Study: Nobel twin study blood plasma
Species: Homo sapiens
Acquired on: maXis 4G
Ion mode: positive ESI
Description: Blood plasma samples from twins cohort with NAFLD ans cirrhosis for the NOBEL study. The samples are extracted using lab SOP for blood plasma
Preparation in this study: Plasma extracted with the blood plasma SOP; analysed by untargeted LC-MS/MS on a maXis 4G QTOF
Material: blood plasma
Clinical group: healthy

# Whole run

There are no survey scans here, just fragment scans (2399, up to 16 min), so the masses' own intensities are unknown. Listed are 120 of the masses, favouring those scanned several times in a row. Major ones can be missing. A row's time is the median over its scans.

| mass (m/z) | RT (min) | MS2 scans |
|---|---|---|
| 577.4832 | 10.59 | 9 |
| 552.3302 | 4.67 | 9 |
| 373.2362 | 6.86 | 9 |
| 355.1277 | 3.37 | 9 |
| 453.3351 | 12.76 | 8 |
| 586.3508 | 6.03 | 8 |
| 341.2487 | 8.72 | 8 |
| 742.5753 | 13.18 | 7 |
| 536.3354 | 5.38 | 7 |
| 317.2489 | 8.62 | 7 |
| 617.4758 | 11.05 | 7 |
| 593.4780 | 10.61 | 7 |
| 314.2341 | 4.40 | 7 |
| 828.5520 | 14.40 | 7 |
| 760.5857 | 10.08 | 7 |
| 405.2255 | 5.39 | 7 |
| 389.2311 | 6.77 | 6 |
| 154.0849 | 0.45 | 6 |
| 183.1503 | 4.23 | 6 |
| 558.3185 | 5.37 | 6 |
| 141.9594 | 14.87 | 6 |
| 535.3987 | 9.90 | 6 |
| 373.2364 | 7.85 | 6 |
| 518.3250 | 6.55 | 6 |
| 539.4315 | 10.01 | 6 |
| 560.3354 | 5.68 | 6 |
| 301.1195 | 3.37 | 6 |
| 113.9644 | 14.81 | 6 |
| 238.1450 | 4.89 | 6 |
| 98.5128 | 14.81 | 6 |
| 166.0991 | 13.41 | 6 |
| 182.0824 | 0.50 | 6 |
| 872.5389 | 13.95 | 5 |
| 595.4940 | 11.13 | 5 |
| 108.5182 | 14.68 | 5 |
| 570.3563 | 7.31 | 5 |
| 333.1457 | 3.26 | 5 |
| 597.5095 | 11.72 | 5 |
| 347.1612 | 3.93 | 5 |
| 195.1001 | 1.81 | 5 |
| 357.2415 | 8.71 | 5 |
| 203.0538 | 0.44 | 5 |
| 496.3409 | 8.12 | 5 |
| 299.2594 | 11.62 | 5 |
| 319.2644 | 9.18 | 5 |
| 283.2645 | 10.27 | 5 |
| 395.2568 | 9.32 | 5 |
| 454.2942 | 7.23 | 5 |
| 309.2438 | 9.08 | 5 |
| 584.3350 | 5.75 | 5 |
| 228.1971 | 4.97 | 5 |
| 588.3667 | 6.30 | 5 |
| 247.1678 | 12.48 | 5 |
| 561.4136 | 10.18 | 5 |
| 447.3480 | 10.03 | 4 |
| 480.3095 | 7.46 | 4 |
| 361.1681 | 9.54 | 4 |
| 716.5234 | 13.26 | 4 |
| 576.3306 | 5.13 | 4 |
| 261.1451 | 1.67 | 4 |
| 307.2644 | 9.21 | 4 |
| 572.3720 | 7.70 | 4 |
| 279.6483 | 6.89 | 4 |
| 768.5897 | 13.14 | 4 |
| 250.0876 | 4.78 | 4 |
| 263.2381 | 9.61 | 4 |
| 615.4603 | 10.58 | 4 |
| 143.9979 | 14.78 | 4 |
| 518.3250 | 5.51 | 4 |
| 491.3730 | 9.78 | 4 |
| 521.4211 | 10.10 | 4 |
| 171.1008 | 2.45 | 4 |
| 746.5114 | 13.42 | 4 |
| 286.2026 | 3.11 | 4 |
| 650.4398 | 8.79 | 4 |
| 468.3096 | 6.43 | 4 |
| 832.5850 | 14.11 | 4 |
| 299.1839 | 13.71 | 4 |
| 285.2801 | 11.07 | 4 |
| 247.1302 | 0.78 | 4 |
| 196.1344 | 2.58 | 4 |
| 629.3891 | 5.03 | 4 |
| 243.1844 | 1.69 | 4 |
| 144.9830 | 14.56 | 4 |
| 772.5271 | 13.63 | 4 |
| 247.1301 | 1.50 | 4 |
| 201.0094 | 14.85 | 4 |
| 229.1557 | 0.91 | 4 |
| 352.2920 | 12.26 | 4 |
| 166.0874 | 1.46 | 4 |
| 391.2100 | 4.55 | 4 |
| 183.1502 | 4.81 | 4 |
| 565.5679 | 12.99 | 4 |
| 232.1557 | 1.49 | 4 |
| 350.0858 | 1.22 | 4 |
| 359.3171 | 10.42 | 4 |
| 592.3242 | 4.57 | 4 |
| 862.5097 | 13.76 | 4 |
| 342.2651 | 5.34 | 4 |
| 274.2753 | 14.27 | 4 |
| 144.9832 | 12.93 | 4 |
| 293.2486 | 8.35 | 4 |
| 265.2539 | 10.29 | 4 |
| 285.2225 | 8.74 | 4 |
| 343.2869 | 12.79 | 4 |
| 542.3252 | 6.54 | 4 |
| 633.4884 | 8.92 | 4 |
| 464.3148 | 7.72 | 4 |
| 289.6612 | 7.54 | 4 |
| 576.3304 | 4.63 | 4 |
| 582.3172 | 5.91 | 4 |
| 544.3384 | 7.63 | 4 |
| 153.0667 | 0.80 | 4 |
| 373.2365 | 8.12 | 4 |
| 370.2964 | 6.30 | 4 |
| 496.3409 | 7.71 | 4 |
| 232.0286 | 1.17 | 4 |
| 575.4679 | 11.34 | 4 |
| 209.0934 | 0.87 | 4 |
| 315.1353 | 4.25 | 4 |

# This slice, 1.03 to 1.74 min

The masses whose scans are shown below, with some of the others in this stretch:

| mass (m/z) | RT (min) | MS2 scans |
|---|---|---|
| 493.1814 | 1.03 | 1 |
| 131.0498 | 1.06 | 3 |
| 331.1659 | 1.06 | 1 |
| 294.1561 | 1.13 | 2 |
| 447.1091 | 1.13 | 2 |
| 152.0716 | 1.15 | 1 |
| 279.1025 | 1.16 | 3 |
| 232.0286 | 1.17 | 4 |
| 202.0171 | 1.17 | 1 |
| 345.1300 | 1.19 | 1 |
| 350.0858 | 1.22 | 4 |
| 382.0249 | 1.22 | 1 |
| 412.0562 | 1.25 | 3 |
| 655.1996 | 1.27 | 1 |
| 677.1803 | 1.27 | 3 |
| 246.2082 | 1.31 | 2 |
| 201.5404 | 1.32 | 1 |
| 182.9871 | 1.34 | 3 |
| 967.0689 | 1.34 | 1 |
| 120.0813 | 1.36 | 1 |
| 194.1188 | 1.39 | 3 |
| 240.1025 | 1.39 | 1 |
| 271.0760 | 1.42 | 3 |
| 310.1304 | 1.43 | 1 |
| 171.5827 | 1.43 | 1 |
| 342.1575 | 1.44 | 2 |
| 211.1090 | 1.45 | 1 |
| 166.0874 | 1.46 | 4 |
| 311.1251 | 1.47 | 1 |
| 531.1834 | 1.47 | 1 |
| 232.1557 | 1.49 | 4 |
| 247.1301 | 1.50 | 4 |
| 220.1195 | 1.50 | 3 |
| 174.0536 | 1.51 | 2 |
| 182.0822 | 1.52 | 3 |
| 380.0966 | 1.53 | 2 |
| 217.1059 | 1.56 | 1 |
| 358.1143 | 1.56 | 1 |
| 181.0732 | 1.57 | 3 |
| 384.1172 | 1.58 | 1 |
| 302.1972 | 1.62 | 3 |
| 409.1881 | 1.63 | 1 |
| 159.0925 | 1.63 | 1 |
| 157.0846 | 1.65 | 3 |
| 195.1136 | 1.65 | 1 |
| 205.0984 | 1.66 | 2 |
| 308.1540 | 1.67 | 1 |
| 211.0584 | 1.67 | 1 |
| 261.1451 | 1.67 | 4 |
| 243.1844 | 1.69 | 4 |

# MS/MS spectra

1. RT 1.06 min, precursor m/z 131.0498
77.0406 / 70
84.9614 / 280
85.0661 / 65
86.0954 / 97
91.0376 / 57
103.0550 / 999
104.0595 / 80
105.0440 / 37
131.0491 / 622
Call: Composition C9H7O+; not identified further. (p = 1.00).
Annotated peaks: 131.0491 = C9H7O+ (precursor); 103.0550 = C8H7+ loss of CO

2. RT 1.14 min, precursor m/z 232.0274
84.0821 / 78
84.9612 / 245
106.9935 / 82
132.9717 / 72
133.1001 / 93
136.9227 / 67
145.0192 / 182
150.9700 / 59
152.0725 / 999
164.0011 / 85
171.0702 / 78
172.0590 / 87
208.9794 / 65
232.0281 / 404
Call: Tentatively Paracetamol sulfate, CC(=O)Nc1ccc(OS(=O)(=O)O)cc1 or a related isomer (C8H9NO5S, [M+H]+). (p = 0.60).
Candidates for C8H9NO5S [M+H]+, with the chance of each: Paracetamol sulfate, CC(=O)Nc1ccc(OS(=O)(=O)O)cc1, p=39%; not listed, p=61%
Annotated peaks: 232.0281 = C8H10NO5S+ (precursor); 164.0011 = C4H6NO4S+ loss of C4H4O; 152.0725 = C8H10NO2+ loss of SO3; 150.9700 = C3H3O5S+ loss of C5H7N; 84.0821 = C5H10N+

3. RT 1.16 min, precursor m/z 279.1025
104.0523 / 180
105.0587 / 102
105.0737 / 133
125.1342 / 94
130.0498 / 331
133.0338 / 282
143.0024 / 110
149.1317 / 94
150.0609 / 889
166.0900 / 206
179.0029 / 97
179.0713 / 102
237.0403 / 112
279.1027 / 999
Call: Tentative composition C10H19N2O5S+.

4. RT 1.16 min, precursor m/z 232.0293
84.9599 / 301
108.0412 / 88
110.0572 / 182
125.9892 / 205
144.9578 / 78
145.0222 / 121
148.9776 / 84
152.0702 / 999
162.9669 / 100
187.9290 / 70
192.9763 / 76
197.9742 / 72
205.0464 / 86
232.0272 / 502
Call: Tentatively Paracetamol sulfate, CC(=O)Nc1ccc(OS(=O)(=O)O)cc1 or a related isomer (C8H9NO5S, [M+H]+). (p = 0.60).
Candidates for C8H9NO5S [M+H]+, with the chance of each: Paracetamol sulfate, CC(=O)Nc1ccc(OS(=O)(=O)O)cc1, p=39%; not listed, p=61%
Annotated peaks: 232.0272 = C8H10NO5S+ (precursor); 152.0702 = C8H10NO2+ loss of SO3

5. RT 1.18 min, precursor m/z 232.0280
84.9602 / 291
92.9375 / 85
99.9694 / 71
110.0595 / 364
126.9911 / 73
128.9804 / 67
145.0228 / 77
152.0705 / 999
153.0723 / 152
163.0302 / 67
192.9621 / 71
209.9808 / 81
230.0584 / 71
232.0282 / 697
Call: [M+H]+ of C8H9NO5S; best candidate, uncertain: Paracetamol sulfate, CC(=O)Nc1ccc(OS(=O)(=O)O)cc1. (p = 0.58). Likely class: Organic sulfuric acids and derivatives.
Candidates for C8H9NO5S [M+H]+, with the chance of each: Paracetamol sulfate, CC(=O)Nc1ccc(OS(=O)(=O)O)cc1, p=58%; (3-methoxycarbonylphenyl)sulfamic acid, COC(=O)c1cccc(NS(=O)(=O)O)c1, p=4%; not listed, p=38%
Annotated peaks: 232.0282 = C8H10NO5S+ (precursor); 152.0705 = C8H10NO2+ loss of SO3; 110.0595 = C6H8NO+

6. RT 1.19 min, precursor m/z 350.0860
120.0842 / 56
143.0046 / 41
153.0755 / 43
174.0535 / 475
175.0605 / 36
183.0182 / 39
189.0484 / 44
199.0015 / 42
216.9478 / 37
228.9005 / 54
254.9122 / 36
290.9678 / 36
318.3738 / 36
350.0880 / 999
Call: Tentatively Acetaminophen glucuronide, CC(=O)Nc1ccc(OC2OC(C(=O)O)C(O)C(O)C2O)cc1 or a related isomer (C14H17NO8, [M+Na]+). (p = 0.68). Likely class: Organooxygen compounds. A better scan would help confirm this.
Annotated peaks: 350.0880 = C14H17NNaO8+ (precursor); 175.0605 = C7H11O5+; 174.0535 = C8H9NNaO2+; 153.0755 = C5H13O5+

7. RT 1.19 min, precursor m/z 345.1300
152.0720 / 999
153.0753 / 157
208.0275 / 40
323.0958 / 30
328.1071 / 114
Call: Comes out with scan 6, and together they fit one molecule, C14H17NO8, as [M+Na]+ there and [M+NH4]+ here. Acetaminophen glucuronide, CC(=O)Nc1ccc(OC2OC(C(=O)O)C(O)C(O)C2O)cc1 or a close isomer (C14H17NO8, [M+NH4]+). (p = 0.93). Likely class: Organooxygen compounds.
Annotated peaks: 152.0720 = C8H10NO2+

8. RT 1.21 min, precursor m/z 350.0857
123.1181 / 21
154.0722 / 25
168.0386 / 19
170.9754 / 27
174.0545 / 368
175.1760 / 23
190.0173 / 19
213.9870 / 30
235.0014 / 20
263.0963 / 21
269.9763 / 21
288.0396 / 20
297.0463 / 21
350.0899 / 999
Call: Elutes with scan 7, and the two masses fit one molecule, C14H17NO8, as [M+NH4]+ there and [M+Na]+ here. Going by this scan only: Precursor loses C6H8O6 to 174.0545. Small ions: 123.1181 C9H15+. No confident formula. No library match.

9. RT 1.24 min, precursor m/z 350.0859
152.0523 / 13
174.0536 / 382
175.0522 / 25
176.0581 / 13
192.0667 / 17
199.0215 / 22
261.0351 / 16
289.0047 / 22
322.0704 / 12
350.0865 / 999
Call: Elutes with scan 7, and the two masses fit one molecule, C14H17NO8, as [M+NH4]+ there and [M+Na]+ here. Tentatively Acetaminophen glucuronide, CC(=O)Nc1ccc(OC2OC(C(=O)O)C(O)C(O)C2O)cc1 or a related isomer (C14H17NO8, [M+Na]+). (p = 0.69). Likely class: Organooxygen compounds. A better scan would help confirm this.
Annotated peaks: 350.0865 = C14H17NNaO8+ (precursor); 199.0215 = C6H8NaO6+; 192.0667 = C10H10NO3+; 174.0536 = C8H9NNaO2+

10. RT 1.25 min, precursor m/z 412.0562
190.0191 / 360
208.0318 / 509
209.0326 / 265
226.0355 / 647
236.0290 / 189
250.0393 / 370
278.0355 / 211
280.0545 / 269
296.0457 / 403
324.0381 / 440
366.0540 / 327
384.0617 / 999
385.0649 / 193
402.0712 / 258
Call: Precursor loses CO to 384.0617. No confident formula. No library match.

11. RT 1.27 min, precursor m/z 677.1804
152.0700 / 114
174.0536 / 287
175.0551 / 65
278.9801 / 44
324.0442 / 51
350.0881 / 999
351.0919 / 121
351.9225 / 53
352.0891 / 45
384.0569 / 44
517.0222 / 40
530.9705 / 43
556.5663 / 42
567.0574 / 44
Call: Appears at about the same time as scan 7, and together they fit one molecule, C14H17NO8, as [M+NH4]+ there and [2M+Na]+ here. The ion is then C28H34N2NaO16+.
Annotated peaks: 174.0536 = C8H9NNaO2+; 152.0700 = C6H11NNaO2+

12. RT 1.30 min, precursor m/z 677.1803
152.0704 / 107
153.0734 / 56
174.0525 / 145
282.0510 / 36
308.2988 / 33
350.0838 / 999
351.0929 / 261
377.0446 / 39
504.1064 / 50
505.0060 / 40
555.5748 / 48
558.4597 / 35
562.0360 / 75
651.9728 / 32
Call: Elutes with scan 7, and the two masses fit one molecule, C14H17NO8, as [M+NH4]+ there and [2M+Na]+ here. Tentatively Acetaminophen glucuronide, CC(=O)Nc1ccc(OC2OC(C(=O)O)C(O)C(O)C2O)cc1 or a related isomer (C14H17NO8, [2M+Na]+). (p = 0.60). Likely class: Organooxygen compounds. This ion alone may not settle the call.
Annotated peaks: 350.0838 = C23H12NO3+; 174.0525 = C8H9NNaO2+; 152.0704 = C8H10NO2+

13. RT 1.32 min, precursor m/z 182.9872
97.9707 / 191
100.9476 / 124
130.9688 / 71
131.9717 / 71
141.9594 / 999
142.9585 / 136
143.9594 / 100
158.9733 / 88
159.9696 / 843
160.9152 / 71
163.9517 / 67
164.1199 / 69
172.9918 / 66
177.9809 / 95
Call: Likely inorganic or metal-containing ion. (p = 0.80)

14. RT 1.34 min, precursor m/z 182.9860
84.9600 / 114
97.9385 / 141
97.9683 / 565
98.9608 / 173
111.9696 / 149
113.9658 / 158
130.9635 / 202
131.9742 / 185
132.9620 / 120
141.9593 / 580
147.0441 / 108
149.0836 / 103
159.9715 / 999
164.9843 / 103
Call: Likely inorganic or metal-containing ion. A better scan would help confirm this. (p = 0.78)

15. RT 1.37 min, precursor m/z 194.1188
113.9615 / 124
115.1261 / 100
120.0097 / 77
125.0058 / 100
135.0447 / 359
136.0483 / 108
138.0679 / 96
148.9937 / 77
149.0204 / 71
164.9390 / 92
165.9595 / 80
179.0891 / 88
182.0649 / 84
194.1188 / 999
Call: Tentative composition C11H16NO2+.

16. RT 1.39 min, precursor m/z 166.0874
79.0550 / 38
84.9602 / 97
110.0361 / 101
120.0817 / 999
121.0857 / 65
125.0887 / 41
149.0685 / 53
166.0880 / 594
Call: C9H12NO2+; most likely C9H11NO2 as [M+H]+. No structure assigned. A better scan would help confirm this. (p = 0.78).
Candidates for C9H11NO2 [M+H]+, with the chance of each: Atrolactamide, CC(O)(C(N)=O)c1ccccc1, p=11%; Phenylalanine, NC(Cc1ccccc1)C(=O)O, p=3%; not listed, p=86%
Annotated peaks: 166.0880 = C9H12NO2+ (precursor); 120.0817 = C8H10N+ loss of CH2O2; 110.0361 = C6H6O2+•

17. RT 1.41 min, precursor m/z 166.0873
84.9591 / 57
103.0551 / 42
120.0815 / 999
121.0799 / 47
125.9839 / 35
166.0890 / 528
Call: Precursor loses CH2O2 to 120.0815. Ranked ion formulas (unconfirmed): C9H12NO2+ 0.60. The first would be C9H11NO2 as [M+H]+. If C9H12NO2+: fragment formulas: 120.0815 C8H10N+, 103.0551 C8H7+. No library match.

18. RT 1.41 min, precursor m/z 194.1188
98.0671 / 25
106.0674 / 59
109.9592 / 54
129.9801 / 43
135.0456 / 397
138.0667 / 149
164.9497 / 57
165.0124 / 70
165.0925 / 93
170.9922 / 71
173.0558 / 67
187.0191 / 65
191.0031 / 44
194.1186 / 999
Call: Tentative composition C11H16NO2+.

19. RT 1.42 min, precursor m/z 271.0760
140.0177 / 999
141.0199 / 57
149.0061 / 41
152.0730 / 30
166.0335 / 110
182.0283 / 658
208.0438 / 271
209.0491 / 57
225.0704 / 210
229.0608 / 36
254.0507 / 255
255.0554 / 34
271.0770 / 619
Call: Likely 3-(Cystein-S-yl)paracetamol, CC(=O)Nc1ccc(O)c(SCC(N)C(=O)O)c1 (C11H14N2O4S, [M+H]+). (p = 0.76). Likely class: Carboxylic acids and derivatives.
Candidates for C11H14N2O4S [M+H]+, with the chance of each: 3-(Cystein-S-yl)paracetamol, CC(=O)Nc1ccc(O)c(SCC(N)C(=O)O)c1, p=76%; not listed, p=24%
Annotated peaks: 271.0770 = C11H15N2O4S+ (precursor); 254.0507 = C11H12NO4S+ loss of NH3; 225.0704 = C10H13N2O2S+ loss of CH2O2; 208.0438 = C10H10NO2S+ loss of CH5NO2; 182.0283 = C8H8NO2S+ loss of C3H7NO2; 166.0335 = C8H8NOS+; 149.0061 = C8H5OS+; 140.0177 = C6H6NOS+

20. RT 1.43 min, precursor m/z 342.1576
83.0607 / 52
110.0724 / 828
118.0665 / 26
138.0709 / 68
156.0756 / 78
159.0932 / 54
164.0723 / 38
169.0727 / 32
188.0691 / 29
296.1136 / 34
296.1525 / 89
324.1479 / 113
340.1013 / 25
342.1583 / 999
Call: Tentative: His Trp from METLIN (C17H19N5O3, [M+H]+), NC(Cc1c[nH]cn1)C(=O)NC(Cc1c[nH]c2ccccc12)C(=O)O, or a close isomer. Belongs to Carboxylic acids and derivatives.
Annotated peaks: 342.1583 = C17H20N5O3+ (precursor); 324.1479 = C17H18N5O2+ loss of H2O; 296.1525 = C16H18N5O+ loss of CH2O2; 159.0932 = C10H11N2+; 110.0724 = C5H8N3+; 83.0607 = C4H7N2+

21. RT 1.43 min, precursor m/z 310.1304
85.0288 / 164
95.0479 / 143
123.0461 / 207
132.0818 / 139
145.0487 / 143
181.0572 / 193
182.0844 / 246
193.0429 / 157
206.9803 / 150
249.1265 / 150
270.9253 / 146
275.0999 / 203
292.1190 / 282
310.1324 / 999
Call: Composition C15H20NO6+; not identified further. A better scan would help confirm this. Some main peaks are unassigned, so the spectrum may be mixed.

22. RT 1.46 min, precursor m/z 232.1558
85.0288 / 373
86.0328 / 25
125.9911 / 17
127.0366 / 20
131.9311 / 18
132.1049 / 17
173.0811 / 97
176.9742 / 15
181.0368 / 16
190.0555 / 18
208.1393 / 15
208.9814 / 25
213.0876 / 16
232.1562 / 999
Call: Composition C11H22NO4+; not identified further. (p = 0.99).
Annotated peaks: 232.1562 = C11H22NO4+ (precursor); 173.0811 = C8H13O4+ loss of C3H9N; 85.0288 = C4H5O2+

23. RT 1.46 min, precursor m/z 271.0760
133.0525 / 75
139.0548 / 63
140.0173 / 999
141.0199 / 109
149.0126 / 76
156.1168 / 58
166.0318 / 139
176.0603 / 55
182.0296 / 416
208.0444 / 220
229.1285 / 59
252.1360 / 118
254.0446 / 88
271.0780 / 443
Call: Likely 3-(Cystein-S-yl)paracetamol, CC(=O)Nc1ccc(O)c(SCC(N)C(=O)O)c1 (C11H14N2O4S, [M+H]+). (p = 0.72). Likely class: Carboxylic acids and derivatives.
Candidates for C11H14N2O4S [M+H]+, with the chance of each: 3-(Cystein-S-yl)paracetamol, CC(=O)Nc1ccc(O)c(SCC(N)C(=O)O)c1, p=72%; not listed, p=28%
Annotated peaks: 271.0780 = C11H15N2O4S+ (precursor); 208.0444 = C10H10NO2S+ loss of CH5NO2; 166.0318 = C8H8NOS+; 140.0173 = C6H6NOS+

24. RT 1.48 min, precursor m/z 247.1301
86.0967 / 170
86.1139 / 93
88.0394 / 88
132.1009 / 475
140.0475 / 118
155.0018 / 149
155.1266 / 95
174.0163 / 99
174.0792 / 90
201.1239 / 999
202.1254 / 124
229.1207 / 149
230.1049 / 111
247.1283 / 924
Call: Tentative composition C10H19N2O5+. (p = 0.59). Likely class: Carboxylic acids and derivatives.
Candidates for C10H18N2O5 [M+H]+, with the chance of each: aspartylleucine, CC(C)CC(NC(=O)C(N)CC(=O)O)C(=O)O, p=6%; Asp-Ile, CCC(C)C(NC(=O)C(N)CC(=O)O)C(=O)O, p=4%; not listed, p=90%
Annotated peaks: 247.1283 = C10H19N2O5+ (precursor); 230.1049 = C10H16NO5+ loss of NH3; 229.1207 = C10H17N2O4+ loss of H2O; 201.1239 = C9H17N2O3+ loss of CH2O2; 140.0475 = C7H8O3+•; 88.0394 = C3H6NO2+; 86.0967 = C5H12N+

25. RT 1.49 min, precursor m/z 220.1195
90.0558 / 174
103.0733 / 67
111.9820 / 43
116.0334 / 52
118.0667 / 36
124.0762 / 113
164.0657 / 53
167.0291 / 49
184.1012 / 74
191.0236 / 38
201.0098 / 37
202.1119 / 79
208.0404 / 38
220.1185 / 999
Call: [M+H]+ of C9H17NO5; best candidate, uncertain: pantothenic acid, CC(C)(CO)C(O)C(=O)NCCC(=O)O.

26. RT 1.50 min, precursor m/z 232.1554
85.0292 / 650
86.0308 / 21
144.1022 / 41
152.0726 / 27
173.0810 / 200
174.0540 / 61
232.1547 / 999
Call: acylcarnitine; CAR 4:0; C11H21NO4; [M+H]+. Branching and the place of the chain on the backbone are not determined.
Annotated peaks: 232.1547 = C11H22NO4+ (precursor); 173.0810 = C8H13O4+ loss of C3H9N; 152.0726 = C8H10NO2+; 144.1022 = C7H14NO2+ loss of C4H8O2; 85.0292 = C4H5O2+

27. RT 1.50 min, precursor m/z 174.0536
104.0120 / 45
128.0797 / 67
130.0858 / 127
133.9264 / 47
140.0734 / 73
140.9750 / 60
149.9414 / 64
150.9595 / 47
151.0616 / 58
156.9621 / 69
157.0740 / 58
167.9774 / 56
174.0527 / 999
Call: Tentative composition C8H9NNaO2+. This ion alone may not settle the call.

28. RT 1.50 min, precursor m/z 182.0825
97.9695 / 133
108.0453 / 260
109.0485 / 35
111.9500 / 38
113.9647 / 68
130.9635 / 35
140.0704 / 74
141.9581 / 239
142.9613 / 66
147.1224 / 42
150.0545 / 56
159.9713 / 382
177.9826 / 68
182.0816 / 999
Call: Tentative composition C9H12NO3+.

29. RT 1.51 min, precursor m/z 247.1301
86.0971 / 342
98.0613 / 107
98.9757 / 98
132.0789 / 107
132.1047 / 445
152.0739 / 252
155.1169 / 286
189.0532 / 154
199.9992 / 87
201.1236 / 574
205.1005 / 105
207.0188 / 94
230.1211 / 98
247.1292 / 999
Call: C10H19N2O5+; most likely C10H18N2O5 as [M+H]+. No structure assigned.

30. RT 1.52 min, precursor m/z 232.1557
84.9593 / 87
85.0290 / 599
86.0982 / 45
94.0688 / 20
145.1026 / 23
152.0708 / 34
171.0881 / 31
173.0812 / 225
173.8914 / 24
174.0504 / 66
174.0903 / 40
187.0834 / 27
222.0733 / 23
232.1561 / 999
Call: acylcarnitine; CAR 4:0; C11H21NO4; [M+H]+. The spectrum gives chain length, not branching or attachment site.
Annotated peaks: 232.1561 = C11H22NO4+ (precursor); 173.0812 = C8H13O4+ loss of C3H9N; 152.0708 = C8H10NO2+; 85.0290 = C4H5O2+

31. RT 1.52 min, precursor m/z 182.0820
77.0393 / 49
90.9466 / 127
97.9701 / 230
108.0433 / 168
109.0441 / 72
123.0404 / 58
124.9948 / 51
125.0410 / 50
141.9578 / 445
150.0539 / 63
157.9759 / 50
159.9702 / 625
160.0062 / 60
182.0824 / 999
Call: Tentative composition C9H12NO3+.

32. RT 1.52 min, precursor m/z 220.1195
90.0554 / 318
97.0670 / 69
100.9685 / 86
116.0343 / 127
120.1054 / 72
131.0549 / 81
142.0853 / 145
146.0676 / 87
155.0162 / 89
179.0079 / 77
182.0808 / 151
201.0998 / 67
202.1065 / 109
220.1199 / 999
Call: [M+H]+ of C9H17NO5; best candidate, uncertain: pantothenic acid, CC(C)(CO)C(O)C(=O)NCCC(=O)O.

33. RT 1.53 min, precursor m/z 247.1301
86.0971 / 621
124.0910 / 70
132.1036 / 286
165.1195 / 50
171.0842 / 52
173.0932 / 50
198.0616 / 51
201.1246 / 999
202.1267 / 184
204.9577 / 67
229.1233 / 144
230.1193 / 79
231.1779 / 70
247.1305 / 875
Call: C10H19N2O5+; most likely C10H18N2O5 as [M+H]+. No structure assigned. A better scan would help confirm this. (p = 0.76).
Annotated peaks: 247.1305 = C10H19N2O5+ (precursor); 201.1246 = C9H17N2O3+ loss of CH2O2; 173.0932 = C7H13N2O3+ loss of C3H6O2; 132.1036 = C6H14NO2+; 86.0971 = C5H12N+

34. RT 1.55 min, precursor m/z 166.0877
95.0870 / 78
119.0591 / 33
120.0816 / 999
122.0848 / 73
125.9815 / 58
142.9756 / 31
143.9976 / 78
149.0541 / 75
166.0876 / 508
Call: C9H12NO2+; most likely C9H11NO2 as [M+H]+. No structure assigned. (p = 0.85).
Candidates for C9H11NO2 [M+H]+, with the chance of each: Phenylalanine, NC(Cc1ccccc1)C(=O)O, p=20%; not listed, p=80%
Annotated peaks: 166.0876 = C9H12NO2+ (precursor); 120.0816 = C8H10N+ loss of CH2O2; 95.0870 = C7H11+ loss of C2HNO2

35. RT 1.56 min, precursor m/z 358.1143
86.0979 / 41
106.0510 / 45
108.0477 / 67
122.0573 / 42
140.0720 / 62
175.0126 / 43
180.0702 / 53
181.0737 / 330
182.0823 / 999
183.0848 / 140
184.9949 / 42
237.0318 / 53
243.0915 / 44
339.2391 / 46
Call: Tentative composition C15H20NO9+. (p = 0.65).
Annotated peaks: 182.0823 = C9H12NO3+; 181.0737 = C9H11NO3+•; 140.0720 = C7H10NO2+; 106.0510 = C3H8NO3+; 86.0979 = C5H12N+

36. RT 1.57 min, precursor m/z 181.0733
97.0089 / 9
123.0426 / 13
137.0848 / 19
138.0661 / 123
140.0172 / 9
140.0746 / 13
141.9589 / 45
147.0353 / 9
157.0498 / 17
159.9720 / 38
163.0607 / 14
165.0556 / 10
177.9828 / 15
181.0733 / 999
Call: [M+H]+ of C7H8N4O2; best candidate, uncertain: Theobromine, Cn1cnc2c1c(=O)[nH]c(=O)n2C.

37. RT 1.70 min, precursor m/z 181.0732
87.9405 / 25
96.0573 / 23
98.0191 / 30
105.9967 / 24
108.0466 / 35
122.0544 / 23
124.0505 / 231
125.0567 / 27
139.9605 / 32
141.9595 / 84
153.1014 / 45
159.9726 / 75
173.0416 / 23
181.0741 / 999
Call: [M+H]+ of C7H8N4O2; best candidate, uncertain: Theophylline, Cn1c(=O)c2[nH]cnc2n(C)c1=O.

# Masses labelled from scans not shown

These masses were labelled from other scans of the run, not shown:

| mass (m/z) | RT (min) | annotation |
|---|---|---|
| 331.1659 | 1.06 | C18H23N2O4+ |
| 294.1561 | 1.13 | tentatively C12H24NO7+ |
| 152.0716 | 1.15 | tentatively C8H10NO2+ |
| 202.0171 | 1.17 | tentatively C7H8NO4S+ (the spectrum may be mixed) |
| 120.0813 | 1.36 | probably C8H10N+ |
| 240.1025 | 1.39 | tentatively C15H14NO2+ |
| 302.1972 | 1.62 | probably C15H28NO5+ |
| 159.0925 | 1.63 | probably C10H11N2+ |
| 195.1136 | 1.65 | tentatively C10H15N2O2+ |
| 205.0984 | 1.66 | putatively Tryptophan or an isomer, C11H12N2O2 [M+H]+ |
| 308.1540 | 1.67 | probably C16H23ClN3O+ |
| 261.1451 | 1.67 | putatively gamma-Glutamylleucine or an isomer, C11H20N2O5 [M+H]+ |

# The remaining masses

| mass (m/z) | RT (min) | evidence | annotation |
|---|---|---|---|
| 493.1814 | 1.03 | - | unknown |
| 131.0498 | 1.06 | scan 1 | C9H7O+ |
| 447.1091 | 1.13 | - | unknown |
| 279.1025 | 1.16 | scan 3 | tentatively C10H19N2O5S+ |
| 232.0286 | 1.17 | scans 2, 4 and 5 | tentatively Paracetamol sulfate or an isomer, C8H9NO5S [M+H]+ |
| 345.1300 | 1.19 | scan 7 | Acetaminophen glucuronide or an isomer, C14H17NO8 [M+NH4]+ |
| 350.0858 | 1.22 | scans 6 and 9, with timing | probably [M+Na]+ of the molecule that gives 345.1300 (Acetaminophen glucuronide or an isomer) |
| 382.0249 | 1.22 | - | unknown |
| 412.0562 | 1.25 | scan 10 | unknown |
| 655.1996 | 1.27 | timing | probably [2M+H]+ of the molecule that gives 345.1300 (Acetaminophen glucuronide or an isomer) |
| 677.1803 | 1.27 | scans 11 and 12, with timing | probably [2M+Na]+ of the molecule that gives 345.1300 (Acetaminophen glucuronide or an isomer) |
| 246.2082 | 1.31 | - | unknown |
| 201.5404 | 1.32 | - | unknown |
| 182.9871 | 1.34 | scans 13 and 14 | probably an inorganic or metal-containing ion |
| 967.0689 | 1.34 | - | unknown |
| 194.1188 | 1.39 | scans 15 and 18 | tentatively C11H16NO2+ |
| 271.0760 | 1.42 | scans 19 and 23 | likely 3-(Cystein-S-yl)paracetamol, C11H14N2O4S [M+H]+ |
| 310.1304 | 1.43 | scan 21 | probably C15H20NO6+ (the spectrum may be mixed) |
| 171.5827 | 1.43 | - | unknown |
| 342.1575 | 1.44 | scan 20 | tentatively His Trp from METLIN or an isomer, C17H19N5O3 [M+H]+ |
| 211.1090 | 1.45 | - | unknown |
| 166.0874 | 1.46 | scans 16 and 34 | probably C9H11NO2 [M+H]+ |
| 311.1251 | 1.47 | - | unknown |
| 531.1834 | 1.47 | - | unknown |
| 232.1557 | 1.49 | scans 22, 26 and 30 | CAR 4:0, C11H21NO4 [M+H]+ |
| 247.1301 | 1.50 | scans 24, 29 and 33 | probably C10H18N2O5 [M+H]+ |
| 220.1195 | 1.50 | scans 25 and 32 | tentatively pantothenic acid, C9H17NO5 [M+H]+ |
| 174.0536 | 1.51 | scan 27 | tentatively C8H9NNaO2+ |
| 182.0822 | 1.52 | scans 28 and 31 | tentatively C9H12NO3+ |
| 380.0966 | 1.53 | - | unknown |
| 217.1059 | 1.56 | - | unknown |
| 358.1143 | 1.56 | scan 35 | tentatively C15H20NO9+ |
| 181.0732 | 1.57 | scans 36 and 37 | tentatively Theobromine, C7H8N4O2 [M+H]+ |
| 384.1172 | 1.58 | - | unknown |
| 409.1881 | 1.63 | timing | probably [2M+H]+ of the molecule that gives 205.0984 (putatively Tryptophan or an isomer) |
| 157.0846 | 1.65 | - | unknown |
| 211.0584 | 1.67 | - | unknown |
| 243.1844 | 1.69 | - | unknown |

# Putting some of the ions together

- At 1.19 min, 4 masses probably come from one molecule, Acetaminophen glucuronide or an isomer (C14H17NO8): 345.1300 [M+NH4]+, 350.0858 [M+Na]+, 655.1996 [2M+H]+ and 677.1803 [2M+Na]+.
- At 1.66 min, 2 masses probably come from one molecule, putatively Tryptophan or an isomer (C11H12N2O2): 205.0984 [M+H]+ and 409.1881 [2M+H]+.